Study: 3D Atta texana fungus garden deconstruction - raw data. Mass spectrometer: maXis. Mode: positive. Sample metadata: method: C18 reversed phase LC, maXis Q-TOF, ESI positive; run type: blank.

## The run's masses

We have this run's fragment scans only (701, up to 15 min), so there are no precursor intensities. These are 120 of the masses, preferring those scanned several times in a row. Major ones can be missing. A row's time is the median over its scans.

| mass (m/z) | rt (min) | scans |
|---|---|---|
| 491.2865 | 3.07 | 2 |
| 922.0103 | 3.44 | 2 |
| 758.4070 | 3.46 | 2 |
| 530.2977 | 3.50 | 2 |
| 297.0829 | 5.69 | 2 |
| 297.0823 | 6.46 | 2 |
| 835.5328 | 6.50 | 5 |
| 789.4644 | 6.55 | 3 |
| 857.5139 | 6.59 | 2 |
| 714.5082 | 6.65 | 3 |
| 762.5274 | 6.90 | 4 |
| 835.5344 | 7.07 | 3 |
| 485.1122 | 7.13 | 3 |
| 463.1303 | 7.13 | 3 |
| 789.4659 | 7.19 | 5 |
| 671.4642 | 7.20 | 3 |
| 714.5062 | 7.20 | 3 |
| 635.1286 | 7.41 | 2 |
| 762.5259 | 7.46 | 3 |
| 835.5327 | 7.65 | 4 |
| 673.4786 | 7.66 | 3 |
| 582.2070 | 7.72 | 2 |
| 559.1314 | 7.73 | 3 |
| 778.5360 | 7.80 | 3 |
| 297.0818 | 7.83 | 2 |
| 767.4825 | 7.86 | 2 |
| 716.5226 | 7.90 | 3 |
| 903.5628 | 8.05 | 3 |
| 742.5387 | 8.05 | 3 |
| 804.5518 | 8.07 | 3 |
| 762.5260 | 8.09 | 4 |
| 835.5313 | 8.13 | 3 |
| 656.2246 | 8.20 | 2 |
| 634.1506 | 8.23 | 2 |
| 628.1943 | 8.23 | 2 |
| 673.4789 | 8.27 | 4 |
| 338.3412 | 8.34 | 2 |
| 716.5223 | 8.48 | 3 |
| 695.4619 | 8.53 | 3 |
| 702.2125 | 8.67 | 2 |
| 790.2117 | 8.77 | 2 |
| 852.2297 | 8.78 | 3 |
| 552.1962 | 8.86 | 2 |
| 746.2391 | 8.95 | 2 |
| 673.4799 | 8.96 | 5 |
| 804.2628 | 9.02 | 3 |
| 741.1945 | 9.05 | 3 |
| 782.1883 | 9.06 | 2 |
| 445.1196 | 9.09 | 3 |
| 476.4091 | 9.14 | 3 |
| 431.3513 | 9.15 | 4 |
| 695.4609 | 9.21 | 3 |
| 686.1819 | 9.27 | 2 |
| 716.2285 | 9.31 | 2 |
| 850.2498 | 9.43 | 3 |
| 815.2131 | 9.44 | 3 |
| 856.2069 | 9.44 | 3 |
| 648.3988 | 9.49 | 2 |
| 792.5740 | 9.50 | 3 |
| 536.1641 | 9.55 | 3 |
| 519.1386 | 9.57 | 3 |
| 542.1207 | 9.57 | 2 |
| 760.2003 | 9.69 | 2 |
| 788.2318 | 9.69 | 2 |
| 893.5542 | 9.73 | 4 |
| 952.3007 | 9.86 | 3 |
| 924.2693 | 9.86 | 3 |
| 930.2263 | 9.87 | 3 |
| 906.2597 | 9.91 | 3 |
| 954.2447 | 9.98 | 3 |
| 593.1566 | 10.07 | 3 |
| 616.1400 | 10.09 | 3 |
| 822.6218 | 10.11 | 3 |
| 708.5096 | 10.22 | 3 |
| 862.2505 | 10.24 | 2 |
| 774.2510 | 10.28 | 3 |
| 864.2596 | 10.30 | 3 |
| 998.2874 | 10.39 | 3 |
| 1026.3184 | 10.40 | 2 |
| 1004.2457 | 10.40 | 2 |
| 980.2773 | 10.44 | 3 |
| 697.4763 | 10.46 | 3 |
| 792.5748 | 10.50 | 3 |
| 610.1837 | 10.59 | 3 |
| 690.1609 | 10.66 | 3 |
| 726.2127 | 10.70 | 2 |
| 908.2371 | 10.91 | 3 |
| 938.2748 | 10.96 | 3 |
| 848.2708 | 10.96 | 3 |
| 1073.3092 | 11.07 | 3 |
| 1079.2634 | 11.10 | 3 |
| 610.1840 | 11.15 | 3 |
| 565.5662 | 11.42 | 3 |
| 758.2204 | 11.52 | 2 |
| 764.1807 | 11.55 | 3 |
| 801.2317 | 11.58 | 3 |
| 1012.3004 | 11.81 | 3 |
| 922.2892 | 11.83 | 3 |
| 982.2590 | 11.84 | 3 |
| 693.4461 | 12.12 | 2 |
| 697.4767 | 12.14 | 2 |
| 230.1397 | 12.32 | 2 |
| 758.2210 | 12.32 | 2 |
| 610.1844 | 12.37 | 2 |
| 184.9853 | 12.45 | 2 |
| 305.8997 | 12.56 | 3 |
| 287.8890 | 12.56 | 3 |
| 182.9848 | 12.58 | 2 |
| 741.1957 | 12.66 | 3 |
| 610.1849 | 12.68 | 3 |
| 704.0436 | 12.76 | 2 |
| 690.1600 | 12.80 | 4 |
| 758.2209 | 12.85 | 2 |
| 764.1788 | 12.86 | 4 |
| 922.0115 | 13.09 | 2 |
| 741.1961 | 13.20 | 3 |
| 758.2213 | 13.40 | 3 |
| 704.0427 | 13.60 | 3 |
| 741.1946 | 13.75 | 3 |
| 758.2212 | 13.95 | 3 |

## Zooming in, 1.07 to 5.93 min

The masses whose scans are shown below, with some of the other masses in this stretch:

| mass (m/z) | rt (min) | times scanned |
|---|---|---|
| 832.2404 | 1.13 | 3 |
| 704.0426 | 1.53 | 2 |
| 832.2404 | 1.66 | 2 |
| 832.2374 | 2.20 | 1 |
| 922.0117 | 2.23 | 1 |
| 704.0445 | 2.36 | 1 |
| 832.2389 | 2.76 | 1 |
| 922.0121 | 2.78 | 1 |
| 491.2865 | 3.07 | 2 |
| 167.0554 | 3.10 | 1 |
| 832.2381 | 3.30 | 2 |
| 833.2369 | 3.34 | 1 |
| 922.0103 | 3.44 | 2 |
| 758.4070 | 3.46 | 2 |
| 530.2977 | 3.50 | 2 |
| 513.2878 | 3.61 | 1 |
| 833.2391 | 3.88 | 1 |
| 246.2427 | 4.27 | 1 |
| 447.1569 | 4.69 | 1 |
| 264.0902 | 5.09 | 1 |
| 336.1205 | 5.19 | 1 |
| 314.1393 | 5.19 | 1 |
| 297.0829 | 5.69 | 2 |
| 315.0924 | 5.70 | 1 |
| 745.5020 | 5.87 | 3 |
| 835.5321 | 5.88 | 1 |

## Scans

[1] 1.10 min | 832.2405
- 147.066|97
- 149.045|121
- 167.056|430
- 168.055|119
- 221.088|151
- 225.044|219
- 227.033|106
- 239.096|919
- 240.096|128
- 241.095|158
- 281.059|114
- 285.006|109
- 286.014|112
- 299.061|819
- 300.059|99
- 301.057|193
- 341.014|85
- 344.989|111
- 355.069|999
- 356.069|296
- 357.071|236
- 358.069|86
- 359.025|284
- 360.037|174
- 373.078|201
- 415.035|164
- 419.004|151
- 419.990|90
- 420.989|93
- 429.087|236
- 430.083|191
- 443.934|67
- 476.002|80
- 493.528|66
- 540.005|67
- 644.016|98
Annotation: Likely siloxane background ion.

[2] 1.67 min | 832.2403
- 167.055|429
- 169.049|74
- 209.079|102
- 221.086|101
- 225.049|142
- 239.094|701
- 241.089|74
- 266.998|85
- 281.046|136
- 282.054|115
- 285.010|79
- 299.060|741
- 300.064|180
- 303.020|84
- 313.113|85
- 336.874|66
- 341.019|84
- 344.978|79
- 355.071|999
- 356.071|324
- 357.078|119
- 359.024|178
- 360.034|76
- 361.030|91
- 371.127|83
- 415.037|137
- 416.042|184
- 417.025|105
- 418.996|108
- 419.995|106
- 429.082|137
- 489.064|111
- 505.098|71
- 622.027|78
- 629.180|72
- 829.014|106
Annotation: Likely siloxane background ion.

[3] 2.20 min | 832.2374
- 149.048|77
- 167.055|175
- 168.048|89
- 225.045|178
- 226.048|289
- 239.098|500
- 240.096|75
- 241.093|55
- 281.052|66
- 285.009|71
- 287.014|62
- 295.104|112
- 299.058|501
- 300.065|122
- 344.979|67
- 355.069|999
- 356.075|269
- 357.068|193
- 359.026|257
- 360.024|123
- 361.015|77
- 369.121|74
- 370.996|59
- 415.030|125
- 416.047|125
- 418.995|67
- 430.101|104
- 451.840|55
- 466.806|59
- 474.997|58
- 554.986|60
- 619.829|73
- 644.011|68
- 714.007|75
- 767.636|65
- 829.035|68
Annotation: Likely siloxane background ion. A better scan would help confirm this.

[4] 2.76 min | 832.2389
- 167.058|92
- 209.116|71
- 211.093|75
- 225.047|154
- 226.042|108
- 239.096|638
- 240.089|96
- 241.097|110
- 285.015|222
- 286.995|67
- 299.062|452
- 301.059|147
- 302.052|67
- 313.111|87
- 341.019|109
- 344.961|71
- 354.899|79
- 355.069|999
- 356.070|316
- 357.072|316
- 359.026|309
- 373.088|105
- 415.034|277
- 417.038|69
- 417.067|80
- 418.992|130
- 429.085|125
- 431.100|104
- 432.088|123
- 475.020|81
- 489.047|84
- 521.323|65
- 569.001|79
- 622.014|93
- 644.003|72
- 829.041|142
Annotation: Likely siloxane background ion. A better scan would help confirm this.

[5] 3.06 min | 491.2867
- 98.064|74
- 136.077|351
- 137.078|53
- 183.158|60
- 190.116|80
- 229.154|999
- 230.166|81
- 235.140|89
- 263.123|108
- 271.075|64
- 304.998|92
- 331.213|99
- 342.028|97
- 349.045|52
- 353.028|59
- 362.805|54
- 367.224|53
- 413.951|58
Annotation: Ion formula probably C25H39N4O6+.
Candidates for C25H38N4O6 [M+H]+, with the chance of each: tyrosyl-l-valyl-l-prolyl-l-leucine, CC(C)CC(NC(=O)C1CCCN1C(=O)C(NC(=O)C(N)Cc1ccc(O)cc1)C(C)C)C(=O)O 0.35; CCC(C)C(NC(=O)C1CCCN1C(=O)C(NC(=O)C(N)Cc1ccc(O)cc1)C(C)C)C(=O)O (in silico) 0.05; not listed 0.60
Fragment ions: 229.154: C11H21N2O3+; 230.166: C14H20N3+; 235.140: C8H19N4O4+; 263.123: C10H19N2O6+; 331.213: C18H27N4O2+ (C7H12O4 lost)

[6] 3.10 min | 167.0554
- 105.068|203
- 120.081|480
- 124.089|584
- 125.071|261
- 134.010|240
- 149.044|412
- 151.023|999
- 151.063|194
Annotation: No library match. No formula scored well.

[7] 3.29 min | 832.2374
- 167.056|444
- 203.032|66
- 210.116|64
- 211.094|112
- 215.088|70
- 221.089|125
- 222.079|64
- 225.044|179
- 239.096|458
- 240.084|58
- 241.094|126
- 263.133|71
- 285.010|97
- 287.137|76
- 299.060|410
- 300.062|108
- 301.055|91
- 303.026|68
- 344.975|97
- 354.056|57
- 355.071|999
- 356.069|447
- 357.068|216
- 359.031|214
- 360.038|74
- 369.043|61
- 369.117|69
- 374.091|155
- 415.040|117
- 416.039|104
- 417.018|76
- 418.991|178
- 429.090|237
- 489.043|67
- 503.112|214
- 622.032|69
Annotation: Likely siloxane background ion. A better scan would help confirm this.

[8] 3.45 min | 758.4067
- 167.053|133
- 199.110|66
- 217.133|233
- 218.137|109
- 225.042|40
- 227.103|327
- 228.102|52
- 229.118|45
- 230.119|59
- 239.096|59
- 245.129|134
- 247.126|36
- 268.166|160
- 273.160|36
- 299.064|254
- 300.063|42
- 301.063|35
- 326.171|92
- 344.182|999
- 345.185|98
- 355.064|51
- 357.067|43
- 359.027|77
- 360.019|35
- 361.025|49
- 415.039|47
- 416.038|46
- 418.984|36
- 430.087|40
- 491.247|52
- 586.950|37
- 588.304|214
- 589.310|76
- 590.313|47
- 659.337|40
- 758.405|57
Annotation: Ion formula probably C37H56N7O10+.
Fragment ions: 217.133: C13H17N2O+; 228.102: C14H14NO2+; 245.129: C14H17N2O2+; 268.166: C13H22N3O3+; 430.087: C19H16N3O9+; 659.337: C32H47N6O9+ (C5H9NO lost); 758.405: C37H56N7O10+ precursor

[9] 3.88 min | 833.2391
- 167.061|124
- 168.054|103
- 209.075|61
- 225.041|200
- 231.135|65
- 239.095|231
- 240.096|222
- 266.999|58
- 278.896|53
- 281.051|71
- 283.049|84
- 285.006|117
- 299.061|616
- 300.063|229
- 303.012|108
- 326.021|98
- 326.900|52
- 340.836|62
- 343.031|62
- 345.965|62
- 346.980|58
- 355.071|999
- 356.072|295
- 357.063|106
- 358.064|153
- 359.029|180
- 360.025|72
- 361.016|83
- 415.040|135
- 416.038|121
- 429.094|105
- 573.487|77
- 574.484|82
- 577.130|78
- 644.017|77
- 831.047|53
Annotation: Likely siloxane background ion.

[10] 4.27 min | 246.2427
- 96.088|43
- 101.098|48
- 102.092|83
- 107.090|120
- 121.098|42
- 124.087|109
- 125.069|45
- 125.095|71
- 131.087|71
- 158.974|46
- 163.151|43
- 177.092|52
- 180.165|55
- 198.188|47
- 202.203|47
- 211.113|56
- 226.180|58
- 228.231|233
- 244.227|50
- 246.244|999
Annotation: Ion formula probably C14H32NO2+.

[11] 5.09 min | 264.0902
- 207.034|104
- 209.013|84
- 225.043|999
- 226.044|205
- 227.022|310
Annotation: Likely siloxane background ion.

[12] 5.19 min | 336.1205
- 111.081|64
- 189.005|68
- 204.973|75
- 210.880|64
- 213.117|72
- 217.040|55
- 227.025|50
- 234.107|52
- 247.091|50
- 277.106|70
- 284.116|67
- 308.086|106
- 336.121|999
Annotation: The ion is C18H19NNaO4+. This ion alone may not settle the call.

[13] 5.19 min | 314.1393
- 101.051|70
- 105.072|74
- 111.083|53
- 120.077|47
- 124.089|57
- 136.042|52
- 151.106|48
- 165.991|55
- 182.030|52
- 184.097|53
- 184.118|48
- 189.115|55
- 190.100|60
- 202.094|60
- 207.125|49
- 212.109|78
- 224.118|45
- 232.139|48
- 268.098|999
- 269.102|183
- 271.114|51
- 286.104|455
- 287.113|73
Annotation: [M+H]+ of C18H19NO4; best candidate, uncertain: Coumarin 314, CCOC(=O)c1cc2cc3c4c(c2oc1=O)CCCN4CCC3. A better scan would help confirm this.
Candidates for C18H19NO4 [M+H]+, with the chance of each: Coumarin 314, CCOC(=O)c1cc2cc3c4c(c2oc1=O)CCCN4CCC3 0.66; not listed 0.34
Fragment ions: 184.097: C9H14NO3+ (C9H6O lost); 268.098: C16H14NO3+ (C2H6O lost)

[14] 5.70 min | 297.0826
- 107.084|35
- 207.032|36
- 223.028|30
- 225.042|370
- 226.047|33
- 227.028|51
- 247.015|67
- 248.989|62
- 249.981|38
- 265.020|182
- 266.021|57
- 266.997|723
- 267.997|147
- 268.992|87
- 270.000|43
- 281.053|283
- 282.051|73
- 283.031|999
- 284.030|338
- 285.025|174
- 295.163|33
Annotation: Likely siloxane background ion. A better scan would help confirm this.

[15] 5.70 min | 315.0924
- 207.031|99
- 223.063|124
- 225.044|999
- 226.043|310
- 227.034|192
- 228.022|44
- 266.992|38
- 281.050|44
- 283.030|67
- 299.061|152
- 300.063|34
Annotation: Likely siloxane background ion.

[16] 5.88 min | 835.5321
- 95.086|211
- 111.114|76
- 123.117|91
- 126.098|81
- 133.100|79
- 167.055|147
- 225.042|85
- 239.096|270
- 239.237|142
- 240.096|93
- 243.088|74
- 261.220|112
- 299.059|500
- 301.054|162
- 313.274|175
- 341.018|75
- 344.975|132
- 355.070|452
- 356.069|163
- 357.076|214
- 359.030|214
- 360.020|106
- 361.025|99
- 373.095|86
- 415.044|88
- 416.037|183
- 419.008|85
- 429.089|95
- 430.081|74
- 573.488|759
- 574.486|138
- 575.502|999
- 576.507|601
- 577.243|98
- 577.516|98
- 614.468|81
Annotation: Likely formula C43H79O13P ([M+H]+, ion C43H80O13P+). Class: Glycerophospholipids.
Fragment ions: 95.086: C7H11+; 123.117: C9H15+; 133.100: C10H13+; 167.055: C5H11O6+; 239.237: C16H31O+; 261.220: C18H29O+; 301.054: C12H13O9+; 313.274: C19H37O3+; 573.488: C37H65O4+; 575.502: C37H67O4+; 577.516: C37H69O4+

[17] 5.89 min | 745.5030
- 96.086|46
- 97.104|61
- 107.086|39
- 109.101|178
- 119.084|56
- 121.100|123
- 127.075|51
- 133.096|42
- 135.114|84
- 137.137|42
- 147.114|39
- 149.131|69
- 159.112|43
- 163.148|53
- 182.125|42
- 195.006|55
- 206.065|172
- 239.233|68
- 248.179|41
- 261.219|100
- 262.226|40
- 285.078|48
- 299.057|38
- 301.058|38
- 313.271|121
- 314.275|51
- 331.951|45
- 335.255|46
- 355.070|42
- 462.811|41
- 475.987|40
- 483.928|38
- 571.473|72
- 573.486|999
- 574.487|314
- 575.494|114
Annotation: Likely formula C40H73O10P ([M+H]+, ion C40H74O10P+). Class: Glycerophospholipids. A better scan would help confirm this.
Fragment ions: 109.101: C8H13+; 127.075: C7H11O2+; 163.148: C12H19+; 195.006: C5H8O6P+; 571.473: C37H63O4+; 573.486: C37H65O4+ (C3H9O6P lost)

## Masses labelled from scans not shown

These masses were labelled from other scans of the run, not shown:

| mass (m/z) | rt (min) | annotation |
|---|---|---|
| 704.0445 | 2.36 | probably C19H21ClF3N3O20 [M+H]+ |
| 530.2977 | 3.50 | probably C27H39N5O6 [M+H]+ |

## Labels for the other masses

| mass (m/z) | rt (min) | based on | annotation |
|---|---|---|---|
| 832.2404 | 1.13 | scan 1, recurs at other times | probably a siloxane background ion (perhaps background, or a peak's tail) |
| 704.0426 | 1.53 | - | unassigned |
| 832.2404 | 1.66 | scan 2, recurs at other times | probably a siloxane background ion (perhaps background, or a peak's tail) |
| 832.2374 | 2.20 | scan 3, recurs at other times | probably a siloxane background ion (perhaps background, or a peak's tail) |
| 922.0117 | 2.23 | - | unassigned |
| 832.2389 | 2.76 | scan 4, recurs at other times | probably a siloxane background ion (perhaps background, or a peak's tail) |
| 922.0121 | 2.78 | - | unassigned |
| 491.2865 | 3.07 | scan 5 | tentatively C25H39N4O6+ |
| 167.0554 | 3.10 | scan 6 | unassigned |
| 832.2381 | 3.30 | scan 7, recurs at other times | probably a siloxane background ion (perhaps background, or a peak's tail) |
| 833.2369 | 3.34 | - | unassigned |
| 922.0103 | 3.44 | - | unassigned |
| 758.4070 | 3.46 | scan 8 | tentatively C37H56N7O10+ |
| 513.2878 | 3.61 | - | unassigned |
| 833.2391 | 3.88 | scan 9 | probably a siloxane background ion |
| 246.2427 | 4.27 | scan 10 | tentatively C14H32NO2+ |
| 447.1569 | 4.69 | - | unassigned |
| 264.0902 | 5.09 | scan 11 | probably a siloxane background ion |
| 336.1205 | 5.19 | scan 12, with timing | probably [M+Na]+ of the molecule that gives 314.1393 (tentatively Coumarin 314), usually a lab contaminant |
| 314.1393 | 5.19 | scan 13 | tentatively Coumarin 314, C18H19NO4 [M+H]+, usually a lab contaminant |
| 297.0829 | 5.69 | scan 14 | probably a siloxane background ion |
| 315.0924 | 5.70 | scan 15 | probably a siloxane background ion |
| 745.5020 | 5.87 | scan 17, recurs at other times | probably C40H73O10P [M+H]+ (perhaps background, or a peak's tail) |
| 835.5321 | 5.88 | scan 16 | probably C43H79O13P [M+H]+ |

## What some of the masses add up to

- At 5.19 min, 2 masses probably come from one molecule, tentatively Coumarin 314 (C18H19NO4), usually a lab contaminant: 314.1393 [M+H]+ and 336.1205 [M+Na]+.